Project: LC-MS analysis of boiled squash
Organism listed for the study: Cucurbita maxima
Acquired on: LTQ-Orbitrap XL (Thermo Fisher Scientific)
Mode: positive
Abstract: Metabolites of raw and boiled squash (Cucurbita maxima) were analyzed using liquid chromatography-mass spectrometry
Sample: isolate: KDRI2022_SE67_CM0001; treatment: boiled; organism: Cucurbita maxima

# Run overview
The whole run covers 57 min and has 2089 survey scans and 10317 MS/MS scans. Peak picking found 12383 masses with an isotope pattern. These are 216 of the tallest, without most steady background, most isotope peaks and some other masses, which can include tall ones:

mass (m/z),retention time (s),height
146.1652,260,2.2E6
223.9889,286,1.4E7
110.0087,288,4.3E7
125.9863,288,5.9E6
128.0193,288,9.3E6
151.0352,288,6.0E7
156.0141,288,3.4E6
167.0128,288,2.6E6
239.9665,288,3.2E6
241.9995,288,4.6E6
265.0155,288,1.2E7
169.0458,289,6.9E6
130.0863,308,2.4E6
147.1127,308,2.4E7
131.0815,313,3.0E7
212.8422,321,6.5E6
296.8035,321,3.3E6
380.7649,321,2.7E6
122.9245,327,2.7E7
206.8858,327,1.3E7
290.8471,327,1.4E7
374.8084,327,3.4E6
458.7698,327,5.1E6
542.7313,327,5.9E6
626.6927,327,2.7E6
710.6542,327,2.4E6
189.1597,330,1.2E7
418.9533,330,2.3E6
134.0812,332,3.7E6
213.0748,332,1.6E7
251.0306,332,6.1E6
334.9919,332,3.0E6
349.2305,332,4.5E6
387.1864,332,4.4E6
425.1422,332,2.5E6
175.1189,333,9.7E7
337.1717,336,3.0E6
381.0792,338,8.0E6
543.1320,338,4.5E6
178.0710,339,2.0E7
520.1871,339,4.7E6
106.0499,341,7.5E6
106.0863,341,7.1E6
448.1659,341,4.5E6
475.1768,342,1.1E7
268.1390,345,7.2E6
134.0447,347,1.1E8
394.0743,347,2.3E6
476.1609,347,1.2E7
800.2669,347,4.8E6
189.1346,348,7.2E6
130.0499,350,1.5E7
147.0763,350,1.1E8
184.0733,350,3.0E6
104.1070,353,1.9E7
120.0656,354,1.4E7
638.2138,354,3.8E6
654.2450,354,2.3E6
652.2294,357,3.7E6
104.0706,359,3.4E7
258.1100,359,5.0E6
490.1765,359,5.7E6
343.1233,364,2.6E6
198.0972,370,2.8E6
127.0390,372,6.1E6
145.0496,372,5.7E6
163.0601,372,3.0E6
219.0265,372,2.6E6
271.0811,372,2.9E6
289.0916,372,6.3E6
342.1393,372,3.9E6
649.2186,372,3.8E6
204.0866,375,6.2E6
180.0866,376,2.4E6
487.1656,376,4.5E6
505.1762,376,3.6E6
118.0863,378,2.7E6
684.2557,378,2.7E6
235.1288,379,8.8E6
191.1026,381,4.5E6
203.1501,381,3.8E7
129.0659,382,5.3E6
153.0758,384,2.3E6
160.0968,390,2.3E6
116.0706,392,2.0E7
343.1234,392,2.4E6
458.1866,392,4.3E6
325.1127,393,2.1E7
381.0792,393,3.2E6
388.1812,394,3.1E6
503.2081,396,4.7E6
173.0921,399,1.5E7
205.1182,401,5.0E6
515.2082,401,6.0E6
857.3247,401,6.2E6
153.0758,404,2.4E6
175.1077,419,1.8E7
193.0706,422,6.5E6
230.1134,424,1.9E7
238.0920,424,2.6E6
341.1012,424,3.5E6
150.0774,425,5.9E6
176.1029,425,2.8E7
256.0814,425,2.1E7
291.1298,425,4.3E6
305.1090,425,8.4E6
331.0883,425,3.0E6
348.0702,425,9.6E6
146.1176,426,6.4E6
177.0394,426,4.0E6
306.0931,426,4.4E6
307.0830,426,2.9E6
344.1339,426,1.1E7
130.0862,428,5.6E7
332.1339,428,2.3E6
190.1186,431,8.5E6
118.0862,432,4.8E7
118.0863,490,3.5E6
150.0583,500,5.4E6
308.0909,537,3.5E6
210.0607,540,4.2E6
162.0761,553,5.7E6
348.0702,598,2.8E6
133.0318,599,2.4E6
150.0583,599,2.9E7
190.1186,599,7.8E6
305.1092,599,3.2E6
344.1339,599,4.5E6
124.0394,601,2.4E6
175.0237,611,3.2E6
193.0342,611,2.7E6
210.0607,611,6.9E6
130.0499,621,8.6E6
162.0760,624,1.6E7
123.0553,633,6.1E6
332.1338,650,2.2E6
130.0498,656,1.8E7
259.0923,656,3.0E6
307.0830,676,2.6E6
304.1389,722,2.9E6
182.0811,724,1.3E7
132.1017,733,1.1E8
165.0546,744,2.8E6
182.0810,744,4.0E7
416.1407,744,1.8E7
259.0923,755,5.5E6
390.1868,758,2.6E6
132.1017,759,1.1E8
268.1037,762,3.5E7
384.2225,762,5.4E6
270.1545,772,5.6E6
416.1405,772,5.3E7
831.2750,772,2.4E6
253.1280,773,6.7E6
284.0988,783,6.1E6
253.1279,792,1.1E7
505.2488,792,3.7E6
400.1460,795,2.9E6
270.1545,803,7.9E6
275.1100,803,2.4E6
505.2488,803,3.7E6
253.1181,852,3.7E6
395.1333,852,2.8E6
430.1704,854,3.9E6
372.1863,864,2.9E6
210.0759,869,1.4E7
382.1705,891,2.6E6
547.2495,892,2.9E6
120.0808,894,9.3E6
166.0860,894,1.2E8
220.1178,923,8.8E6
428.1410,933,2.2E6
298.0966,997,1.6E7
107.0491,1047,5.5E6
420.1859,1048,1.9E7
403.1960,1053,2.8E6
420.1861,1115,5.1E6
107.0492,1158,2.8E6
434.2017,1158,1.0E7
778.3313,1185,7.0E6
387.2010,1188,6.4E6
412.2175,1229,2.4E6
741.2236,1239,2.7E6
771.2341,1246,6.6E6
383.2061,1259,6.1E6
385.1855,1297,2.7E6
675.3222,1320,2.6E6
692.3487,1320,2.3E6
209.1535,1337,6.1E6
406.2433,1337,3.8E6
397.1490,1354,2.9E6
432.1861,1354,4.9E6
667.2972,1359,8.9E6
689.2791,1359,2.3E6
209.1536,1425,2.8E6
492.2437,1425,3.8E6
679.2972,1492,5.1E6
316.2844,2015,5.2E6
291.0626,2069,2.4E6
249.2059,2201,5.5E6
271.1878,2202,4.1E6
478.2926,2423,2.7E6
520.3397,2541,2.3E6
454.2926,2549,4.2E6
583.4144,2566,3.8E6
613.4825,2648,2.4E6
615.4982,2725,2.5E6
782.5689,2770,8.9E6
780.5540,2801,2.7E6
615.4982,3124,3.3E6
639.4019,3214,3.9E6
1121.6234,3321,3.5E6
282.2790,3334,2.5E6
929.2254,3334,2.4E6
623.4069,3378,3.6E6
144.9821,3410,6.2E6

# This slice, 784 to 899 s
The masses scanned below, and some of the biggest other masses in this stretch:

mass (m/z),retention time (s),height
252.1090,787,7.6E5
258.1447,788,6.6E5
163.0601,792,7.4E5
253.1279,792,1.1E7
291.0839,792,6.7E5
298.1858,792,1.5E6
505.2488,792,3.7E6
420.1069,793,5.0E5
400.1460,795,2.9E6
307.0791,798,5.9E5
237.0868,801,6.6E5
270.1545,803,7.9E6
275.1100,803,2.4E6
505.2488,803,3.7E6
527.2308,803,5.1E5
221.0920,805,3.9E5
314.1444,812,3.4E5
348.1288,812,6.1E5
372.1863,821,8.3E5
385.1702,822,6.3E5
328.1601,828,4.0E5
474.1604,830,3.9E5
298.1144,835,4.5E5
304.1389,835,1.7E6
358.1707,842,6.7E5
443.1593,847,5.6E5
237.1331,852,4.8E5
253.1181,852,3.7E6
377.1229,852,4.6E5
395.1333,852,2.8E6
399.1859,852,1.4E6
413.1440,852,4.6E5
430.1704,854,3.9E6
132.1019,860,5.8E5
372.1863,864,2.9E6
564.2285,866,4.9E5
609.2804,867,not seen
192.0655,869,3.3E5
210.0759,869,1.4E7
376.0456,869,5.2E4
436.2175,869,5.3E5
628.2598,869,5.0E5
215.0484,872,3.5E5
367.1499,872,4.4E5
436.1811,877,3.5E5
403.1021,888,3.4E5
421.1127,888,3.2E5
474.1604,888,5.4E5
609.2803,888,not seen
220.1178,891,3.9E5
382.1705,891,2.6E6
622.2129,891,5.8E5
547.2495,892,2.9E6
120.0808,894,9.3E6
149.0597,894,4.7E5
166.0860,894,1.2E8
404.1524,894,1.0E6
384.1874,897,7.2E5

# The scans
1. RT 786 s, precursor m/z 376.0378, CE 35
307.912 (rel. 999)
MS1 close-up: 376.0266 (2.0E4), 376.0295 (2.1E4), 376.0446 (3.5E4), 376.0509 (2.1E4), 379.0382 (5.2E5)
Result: Best ion formula, uncertain: C15H17Cl3N3O2+. Much of the strong signal is not assigned to this ion.

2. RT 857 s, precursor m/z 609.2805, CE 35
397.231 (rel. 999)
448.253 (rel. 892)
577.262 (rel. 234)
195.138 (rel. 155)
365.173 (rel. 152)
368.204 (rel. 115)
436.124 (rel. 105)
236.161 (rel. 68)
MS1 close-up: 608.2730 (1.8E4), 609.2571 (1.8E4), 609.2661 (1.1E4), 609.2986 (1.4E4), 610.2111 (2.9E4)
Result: Composition C33H41N2O9+; not identified further. A better scan would help confirm this.

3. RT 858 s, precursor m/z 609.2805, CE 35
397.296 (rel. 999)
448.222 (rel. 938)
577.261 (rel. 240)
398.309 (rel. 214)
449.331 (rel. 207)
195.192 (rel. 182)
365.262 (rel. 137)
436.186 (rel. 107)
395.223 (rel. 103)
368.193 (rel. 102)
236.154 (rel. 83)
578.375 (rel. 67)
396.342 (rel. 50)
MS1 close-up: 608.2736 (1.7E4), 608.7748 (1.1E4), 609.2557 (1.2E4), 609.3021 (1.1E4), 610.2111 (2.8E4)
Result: Composition C33H41N2O9+; not identified further. A better scan would help confirm this.

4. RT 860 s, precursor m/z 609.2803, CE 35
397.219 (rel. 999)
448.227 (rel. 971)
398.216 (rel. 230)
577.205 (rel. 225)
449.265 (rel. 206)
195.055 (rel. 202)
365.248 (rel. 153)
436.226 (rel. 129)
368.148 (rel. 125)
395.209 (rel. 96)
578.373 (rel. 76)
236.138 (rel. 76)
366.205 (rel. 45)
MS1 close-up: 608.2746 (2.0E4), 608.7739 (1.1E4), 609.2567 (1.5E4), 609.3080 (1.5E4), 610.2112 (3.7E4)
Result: Best ion formula, uncertain: C33H41N2O9+. Confidence 0.64.
Annotated peaks:
195.055 = C12H7N2O+
365.248 = C25H33O2+
366.205 = C23H28NO3+
368.148 = C21H22NO5+
398.216 = C20H32NO7+
436.226 = C30H30NO2+
448.227 = C31H30NO2+

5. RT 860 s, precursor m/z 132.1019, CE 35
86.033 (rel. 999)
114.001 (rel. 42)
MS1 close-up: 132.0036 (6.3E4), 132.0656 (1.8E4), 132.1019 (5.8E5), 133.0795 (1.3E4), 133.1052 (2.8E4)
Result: Best ion formula, uncertain: C6H14NO2+. Much of the strong signal is not assigned to this ion.

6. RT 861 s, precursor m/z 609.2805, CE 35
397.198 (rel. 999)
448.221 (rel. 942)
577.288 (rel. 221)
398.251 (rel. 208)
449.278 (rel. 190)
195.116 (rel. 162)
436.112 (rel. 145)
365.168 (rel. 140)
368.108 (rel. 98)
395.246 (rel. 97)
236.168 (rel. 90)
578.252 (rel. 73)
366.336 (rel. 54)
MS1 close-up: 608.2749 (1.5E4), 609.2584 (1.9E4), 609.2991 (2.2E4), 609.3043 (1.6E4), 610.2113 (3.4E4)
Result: Likely Reserpine, COC(=O)C1C2CC3c4[nH]c5cc(OC)ccc5c4CCN3CC2CC(OC(=O)c2cc(OC)c(OC)c(OC)c2)C1OC or a close isomer (C33H40N2O9, [M+H]+). A better scan would help confirm this. Confidence 0.77.
Possible structures for C33H40N2O9 [M+H]+ (probability):
Reserpine, COC(=O)C1C2CC3c4[nH]c5cc(OC)ccc5c4CCN3CC2CC(OC(=O)c2cc(OC)c(OC)c(OC)c2)C1OC (40%)
Methoserpidine, COC(=O)C1C2CC3c4[nH]c5ccc(OC)cc5c4CCN3CC2CC(OC(=O)c2cc(OC)c(OC)c(OC)c2)C1OC (14%)
other (46%)
Annotated peaks:
195.116 = C15H15+
449.278 = C28H37N2O3+

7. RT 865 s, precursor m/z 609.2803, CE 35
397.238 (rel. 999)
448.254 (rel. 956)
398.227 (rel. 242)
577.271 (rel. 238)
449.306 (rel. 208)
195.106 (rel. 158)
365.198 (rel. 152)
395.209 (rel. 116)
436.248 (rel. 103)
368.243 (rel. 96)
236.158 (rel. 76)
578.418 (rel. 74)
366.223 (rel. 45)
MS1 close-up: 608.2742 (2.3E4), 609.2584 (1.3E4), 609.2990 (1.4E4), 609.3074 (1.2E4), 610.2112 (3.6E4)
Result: Best ion formula, uncertain: C33H41N2O9+. A better scan would help confirm this.

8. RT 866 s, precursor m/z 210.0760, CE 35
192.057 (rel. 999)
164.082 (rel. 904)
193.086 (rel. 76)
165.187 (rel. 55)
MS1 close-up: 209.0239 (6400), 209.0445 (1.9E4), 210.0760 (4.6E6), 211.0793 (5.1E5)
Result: Best ion formula, uncertain: C10H12NO4+. A better scan would help confirm this. Much of the strong signal is not assigned to this ion.

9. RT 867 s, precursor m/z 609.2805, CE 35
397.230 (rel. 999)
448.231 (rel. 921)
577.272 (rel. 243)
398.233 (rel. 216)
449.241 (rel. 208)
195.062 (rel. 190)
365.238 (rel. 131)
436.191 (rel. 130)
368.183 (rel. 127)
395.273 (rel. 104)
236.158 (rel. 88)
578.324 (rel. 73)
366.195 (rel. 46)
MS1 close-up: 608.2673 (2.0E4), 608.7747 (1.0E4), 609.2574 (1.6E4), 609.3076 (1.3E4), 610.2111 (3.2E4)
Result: Best ion formula, uncertain: C33H41N2O9+. A better scan would help confirm this. Confidence 0.75.
Annotated peaks:
195.062 = C5H11N2O6+
449.241 = C27H33N2O4+

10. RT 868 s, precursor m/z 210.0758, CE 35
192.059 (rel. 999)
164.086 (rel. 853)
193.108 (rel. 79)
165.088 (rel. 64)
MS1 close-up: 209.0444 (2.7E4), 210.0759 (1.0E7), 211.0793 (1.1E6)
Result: Best ion formula, uncertain: C10H12NO4+. A better scan would help confirm this. Much of the strong signal is not assigned to this ion.

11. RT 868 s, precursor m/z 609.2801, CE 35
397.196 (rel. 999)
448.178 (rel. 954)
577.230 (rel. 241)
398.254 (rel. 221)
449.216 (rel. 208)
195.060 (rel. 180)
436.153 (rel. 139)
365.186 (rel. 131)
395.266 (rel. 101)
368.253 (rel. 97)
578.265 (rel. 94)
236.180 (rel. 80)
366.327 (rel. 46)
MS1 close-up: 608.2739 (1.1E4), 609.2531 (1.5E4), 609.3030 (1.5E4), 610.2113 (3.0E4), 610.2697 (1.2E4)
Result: Tentatively Reserpine, COC(=O)C1C2CC3c4[nH]c5cc(OC)ccc5c4CCN3CC2CC(OC(=O)c2cc(OC)c(OC)c(OC)c2)C1OC (C33H40N2O9, [M+H]+). A better scan would help confirm this. Confidence 0.52.
Possible structures for C33H40N2O9 [M+H]+ (probability):
Reserpine, COC(=O)C1C2CC3c4[nH]c5cc(OC)ccc5c4CCN3CC2CC(OC(=O)c2cc(OC)c(OC)c(OC)c2)C1OC (52%)
Methoserpidine, COC(=O)C1C2CC3c4[nH]c5ccc(OC)cc5c4CCN3CC2CC(OC(=O)c2cc(OC)c(OC)c(OC)c2)C1OC (15%)
COC(=O)C1C2CC3c4[nH]c5cc(CO)ccc5c4CCN3CC2CC(OC(=O)c2cc(OC)c(OC)c(OC)c2)C1OC (3%)
other (30%)
Annotated peaks:
195.060 = C5H11N2O6+
365.186 = C22H25N2O3+
448.178 = C26H26NO6+
449.216 = C24H33O8+

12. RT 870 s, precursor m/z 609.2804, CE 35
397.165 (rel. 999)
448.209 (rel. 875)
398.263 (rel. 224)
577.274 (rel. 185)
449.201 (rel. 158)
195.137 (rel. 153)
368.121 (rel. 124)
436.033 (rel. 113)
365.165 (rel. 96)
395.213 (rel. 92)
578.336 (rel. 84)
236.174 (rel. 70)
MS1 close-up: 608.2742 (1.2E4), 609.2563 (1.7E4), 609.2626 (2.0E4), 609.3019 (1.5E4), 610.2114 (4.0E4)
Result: Tentatively Reserpine, COC(=O)C1C2CC3c4[nH]c5cc(OC)ccc5c4CCN3CC2CC(OC(=O)c2cc(OC)c(OC)c(OC)c2)C1OC (C33H40N2O9, [M+H]+). A better scan would help confirm this. Confidence 0.51.
Possible structures for C33H40N2O9 [M+H]+ (probability):
Reserpine, COC(=O)C1C2CC3c4[nH]c5cc(OC)ccc5c4CCN3CC2CC(OC(=O)c2cc(OC)c(OC)c(OC)c2)C1OC (51%)
Methoserpidine, COC(=O)C1C2CC3c4[nH]c5ccc(OC)cc5c4CCN3CC2CC(OC(=O)c2cc(OC)c(OC)c(OC)c2)C1OC (14%)
other (35%)
Annotated peaks:
195.137 = C12H19O2+
395.213 = C27H27N2O+
397.165 = C23H25O6+

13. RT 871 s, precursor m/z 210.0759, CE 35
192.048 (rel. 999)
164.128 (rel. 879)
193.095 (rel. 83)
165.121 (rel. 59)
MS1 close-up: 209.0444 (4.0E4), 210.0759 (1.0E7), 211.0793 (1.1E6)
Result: Best ion formula, uncertain: C10H12NO4+. A better scan would help confirm this. Much of the strong signal is not assigned to this ion.

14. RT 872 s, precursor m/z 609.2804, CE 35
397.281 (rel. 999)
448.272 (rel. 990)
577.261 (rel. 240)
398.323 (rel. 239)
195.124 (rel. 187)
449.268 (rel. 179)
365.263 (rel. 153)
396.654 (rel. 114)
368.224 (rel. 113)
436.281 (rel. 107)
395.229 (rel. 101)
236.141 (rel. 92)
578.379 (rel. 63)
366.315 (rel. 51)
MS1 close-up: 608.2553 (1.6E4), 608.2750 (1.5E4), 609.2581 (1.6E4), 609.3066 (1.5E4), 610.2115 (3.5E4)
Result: Best ion formula, uncertain: C33H41N2O9+. A better scan would help confirm this.

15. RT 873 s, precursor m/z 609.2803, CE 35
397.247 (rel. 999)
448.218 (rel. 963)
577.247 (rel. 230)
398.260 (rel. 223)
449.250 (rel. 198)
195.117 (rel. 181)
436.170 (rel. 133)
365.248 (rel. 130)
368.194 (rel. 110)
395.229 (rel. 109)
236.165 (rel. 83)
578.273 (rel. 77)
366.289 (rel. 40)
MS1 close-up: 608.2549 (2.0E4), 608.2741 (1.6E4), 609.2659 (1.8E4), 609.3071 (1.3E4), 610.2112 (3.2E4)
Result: Tentatively Reserpine, COC(=O)C1C2CC3c4[nH]c5cc(OC)ccc5c4CCN3CC2CC(OC(=O)c2cc(OC)c(OC)c(OC)c2)C1OC (C33H40N2O9, [M+H]+). A better scan would help confirm this. Confidence 0.50.
Possible structures for C33H40N2O9 [M+H]+ (probability):
Reserpine, COC(=O)C1C2CC3c4[nH]c5cc(OC)ccc5c4CCN3CC2CC(OC(=O)c2cc(OC)c(OC)c(OC)c2)C1OC (50%)
Methoserpidine, COC(=O)C1C2CC3c4[nH]c5ccc(OC)cc5c4CCN3CC2CC(OC(=O)c2cc(OC)c(OC)c(OC)c2)C1OC (14%)
other (36%)
Annotated peaks:
195.117 = C15H15+
236.165 = C14H22NO2+
365.248 = C25H33O2+

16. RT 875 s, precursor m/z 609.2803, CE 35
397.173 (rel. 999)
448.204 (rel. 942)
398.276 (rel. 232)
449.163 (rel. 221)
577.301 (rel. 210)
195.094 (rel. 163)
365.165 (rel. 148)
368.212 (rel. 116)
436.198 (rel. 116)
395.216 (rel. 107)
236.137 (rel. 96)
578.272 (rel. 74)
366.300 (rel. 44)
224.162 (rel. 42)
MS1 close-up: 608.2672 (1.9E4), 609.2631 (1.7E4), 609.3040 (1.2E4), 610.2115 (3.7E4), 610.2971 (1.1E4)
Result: Likely Reserpine, COC(=O)C1C2CC3c4[nH]c5cc(OC)ccc5c4CCN3CC2CC(OC(=O)c2cc(OC)c(OC)c(OC)c2)C1OC or a close isomer (C33H40N2O9, [M+H]+). A better scan would help confirm this. Confidence 0.77.
Possible structures for C33H40N2O9 [M+H]+ (probability):
Reserpine, COC(=O)C1C2CC3c4[nH]c5cc(OC)ccc5c4CCN3CC2CC(OC(=O)c2cc(OC)c(OC)c(OC)c2)C1OC (40%)
Methoserpidine, COC(=O)C1C2CC3c4[nH]c5ccc(OC)cc5c4CCN3CC2CC(OC(=O)c2cc(OC)c(OC)c(OC)c2)C1OC (18%)
other (42%)
Annotated peaks:
436.198 = C22H30NO8+
449.163 = C26H25O7+

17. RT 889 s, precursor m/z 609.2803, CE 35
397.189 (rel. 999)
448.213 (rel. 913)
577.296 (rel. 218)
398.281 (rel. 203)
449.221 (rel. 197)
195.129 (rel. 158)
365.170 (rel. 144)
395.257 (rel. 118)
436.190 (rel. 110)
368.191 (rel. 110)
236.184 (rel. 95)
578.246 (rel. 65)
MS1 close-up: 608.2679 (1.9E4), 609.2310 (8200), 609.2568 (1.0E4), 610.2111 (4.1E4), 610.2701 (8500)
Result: Likely Reserpine, COC(=O)C1C2CC3c4[nH]c5cc(OC)ccc5c4CCN3CC2CC(OC(=O)c2cc(OC)c(OC)c(OC)c2)C1OC or a close isomer (C33H40N2O9, [M+H]+). A better scan would help confirm this. Confidence 0.74.
Possible structures for C33H40N2O9 [M+H]+ (probability):
Reserpine, COC(=O)C1C2CC3c4[nH]c5cc(OC)ccc5c4CCN3CC2CC(OC(=O)c2cc(OC)c(OC)c(OC)c2)C1OC (40%)
Methoserpidine, COC(=O)C1C2CC3c4[nH]c5ccc(OC)cc5c4CCN3CC2CC(OC(=O)c2cc(OC)c(OC)c(OC)c2)C1OC (12%)
other (48%)
Annotated peaks:
236.184 = C11H26NO4+
365.170 = C18H25N2O6+
368.191 = C15H30NO9+
448.213 = C27H30NO5+

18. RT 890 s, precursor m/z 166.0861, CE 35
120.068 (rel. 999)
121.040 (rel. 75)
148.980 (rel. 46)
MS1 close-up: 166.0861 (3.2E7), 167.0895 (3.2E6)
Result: Best ion formula, uncertain: C9H12NO2+. A better scan would help confirm this. Much of the strong signal is not assigned to this ion.

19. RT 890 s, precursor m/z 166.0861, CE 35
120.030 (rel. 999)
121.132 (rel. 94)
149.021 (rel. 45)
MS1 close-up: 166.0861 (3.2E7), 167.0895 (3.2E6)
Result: Best ion formula, uncertain: C9H12NO2+. A better scan would help confirm this. Much of the strong signal is not assigned to this ion.

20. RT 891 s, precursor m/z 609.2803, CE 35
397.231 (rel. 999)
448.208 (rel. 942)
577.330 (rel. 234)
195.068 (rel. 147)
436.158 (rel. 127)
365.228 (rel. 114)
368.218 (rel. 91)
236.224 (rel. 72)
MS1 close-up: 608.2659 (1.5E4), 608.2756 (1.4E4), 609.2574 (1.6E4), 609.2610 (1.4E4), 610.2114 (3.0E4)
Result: Tentatively Reserpine, COC(=O)C1C2CC3c4[nH]c5cc(OC)ccc5c4CCN3CC2CC(OC(=O)c2cc(OC)c(OC)c(OC)c2)C1OC (C33H40N2O9, [M+H]+). A better scan would help confirm this. Confidence 0.57.
Possible structures for C33H40N2O9 [M+H]+ (probability):
Reserpine, COC(=O)C1C2CC3c4[nH]c5cc(OC)ccc5c4CCN3CC2CC(OC(=O)c2cc(OC)c(OC)c(OC)c2)C1OC (57%)
Methoserpidine, COC(=O)C1C2CC3c4[nH]c5ccc(OC)cc5c4CCN3CC2CC(OC(=O)c2cc(OC)c(OC)c(OC)c2)C1OC (10%)
other (33%)
Annotated peaks:
397.231 = C20H33N2O6+
436.158 = C21H26NO9+

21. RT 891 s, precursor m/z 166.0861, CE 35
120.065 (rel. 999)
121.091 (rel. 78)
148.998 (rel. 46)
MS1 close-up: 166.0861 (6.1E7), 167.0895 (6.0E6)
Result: Composition C9H12NO2+; not identified further. A better scan would help confirm this. Much of the strong signal is not assigned to this ion.

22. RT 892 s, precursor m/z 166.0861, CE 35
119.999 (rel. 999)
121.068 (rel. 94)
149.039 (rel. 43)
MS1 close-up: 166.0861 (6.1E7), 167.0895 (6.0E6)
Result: Composition C9H12NO2+; not identified further. A better scan would help confirm this. Much of the strong signal is not assigned to this ion.

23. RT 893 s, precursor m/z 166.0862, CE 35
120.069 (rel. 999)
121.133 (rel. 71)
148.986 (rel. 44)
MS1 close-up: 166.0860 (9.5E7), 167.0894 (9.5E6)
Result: Best ion formula, uncertain: C9H12NO2+. A better scan would help confirm this. Much of the strong signal is not assigned to this ion.

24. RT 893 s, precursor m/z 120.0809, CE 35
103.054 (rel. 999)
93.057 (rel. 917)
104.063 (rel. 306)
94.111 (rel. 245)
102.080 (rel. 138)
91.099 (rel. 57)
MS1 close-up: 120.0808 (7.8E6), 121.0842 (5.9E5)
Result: Composition C8H10N+; not identified further. May be an in-source fragment. Confidence 0.98.
Annotated peaks:
103.054 = C8H7+

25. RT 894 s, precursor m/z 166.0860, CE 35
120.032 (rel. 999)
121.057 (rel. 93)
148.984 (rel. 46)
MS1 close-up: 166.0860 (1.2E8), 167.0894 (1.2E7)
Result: Composition C9H12NO2+; not identified further. A better scan would help confirm this. Much of the strong signal is not assigned to this ion.

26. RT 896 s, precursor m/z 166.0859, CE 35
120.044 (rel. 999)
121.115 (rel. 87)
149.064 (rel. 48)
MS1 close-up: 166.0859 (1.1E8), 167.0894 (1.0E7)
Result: Composition C9H12NO2+; not identified further. Confidence 1.00.
Possible structures for C9H11NO2 [M+H]+ (probability):
benzocaine, CCOC(=O)c1ccc(N)cc1 (13%)
CCOC(=O)Nc1ccccc1 (4%)
other (83%)
Annotated peaks:
120.044 = C7H6NO+

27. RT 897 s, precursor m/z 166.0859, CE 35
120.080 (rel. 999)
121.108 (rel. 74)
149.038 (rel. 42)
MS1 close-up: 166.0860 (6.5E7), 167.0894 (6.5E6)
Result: Composition C9H12NO2+; not identified further. Confidence 1.00.
Annotated peaks:
120.080 = C8H10N+

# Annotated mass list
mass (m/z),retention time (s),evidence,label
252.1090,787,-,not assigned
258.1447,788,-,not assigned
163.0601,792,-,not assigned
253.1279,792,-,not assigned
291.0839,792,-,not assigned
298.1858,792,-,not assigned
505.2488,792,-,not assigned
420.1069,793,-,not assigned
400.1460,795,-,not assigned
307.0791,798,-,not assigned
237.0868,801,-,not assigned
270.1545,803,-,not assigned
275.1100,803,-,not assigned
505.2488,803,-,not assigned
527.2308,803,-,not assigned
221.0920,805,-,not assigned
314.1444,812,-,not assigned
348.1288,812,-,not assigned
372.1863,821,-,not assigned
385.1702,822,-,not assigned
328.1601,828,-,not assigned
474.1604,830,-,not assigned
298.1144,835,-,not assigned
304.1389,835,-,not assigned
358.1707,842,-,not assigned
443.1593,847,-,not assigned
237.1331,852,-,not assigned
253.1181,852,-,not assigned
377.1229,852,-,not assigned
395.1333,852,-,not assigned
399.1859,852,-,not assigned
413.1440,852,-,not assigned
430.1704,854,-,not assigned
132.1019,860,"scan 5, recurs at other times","tentatively C6H14NO2+ (the spectrum may be mixed) (perhaps background, or a peak's tail)"
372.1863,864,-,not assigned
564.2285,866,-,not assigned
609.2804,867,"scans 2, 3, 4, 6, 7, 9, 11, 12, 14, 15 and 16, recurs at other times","likely Reserpine or an isomer, C33H40N2O9 [M+H]+, often an added standard (not in the survey scan, so doubtful) (perhaps background, or a peak's tail)"
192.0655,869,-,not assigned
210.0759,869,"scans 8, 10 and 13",tentatively C10H12NO4+ (the spectrum may be mixed)
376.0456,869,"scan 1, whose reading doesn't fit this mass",not assigned
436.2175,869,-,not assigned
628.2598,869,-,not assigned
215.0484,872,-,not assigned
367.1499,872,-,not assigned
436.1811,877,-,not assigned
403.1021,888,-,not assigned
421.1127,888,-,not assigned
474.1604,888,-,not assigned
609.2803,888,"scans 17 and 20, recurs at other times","likely Reserpine or an isomer, C33H40N2O9 [M+H]+, often an added standard (not in the survey scan, so doubtful) (perhaps background, or a peak's tail)"
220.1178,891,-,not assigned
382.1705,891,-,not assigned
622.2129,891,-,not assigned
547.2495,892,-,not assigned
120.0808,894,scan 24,probably C8H10N+
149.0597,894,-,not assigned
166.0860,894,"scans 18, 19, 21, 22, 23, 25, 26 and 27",tentatively C9H12NO2+ (the spectrum may be mixed)
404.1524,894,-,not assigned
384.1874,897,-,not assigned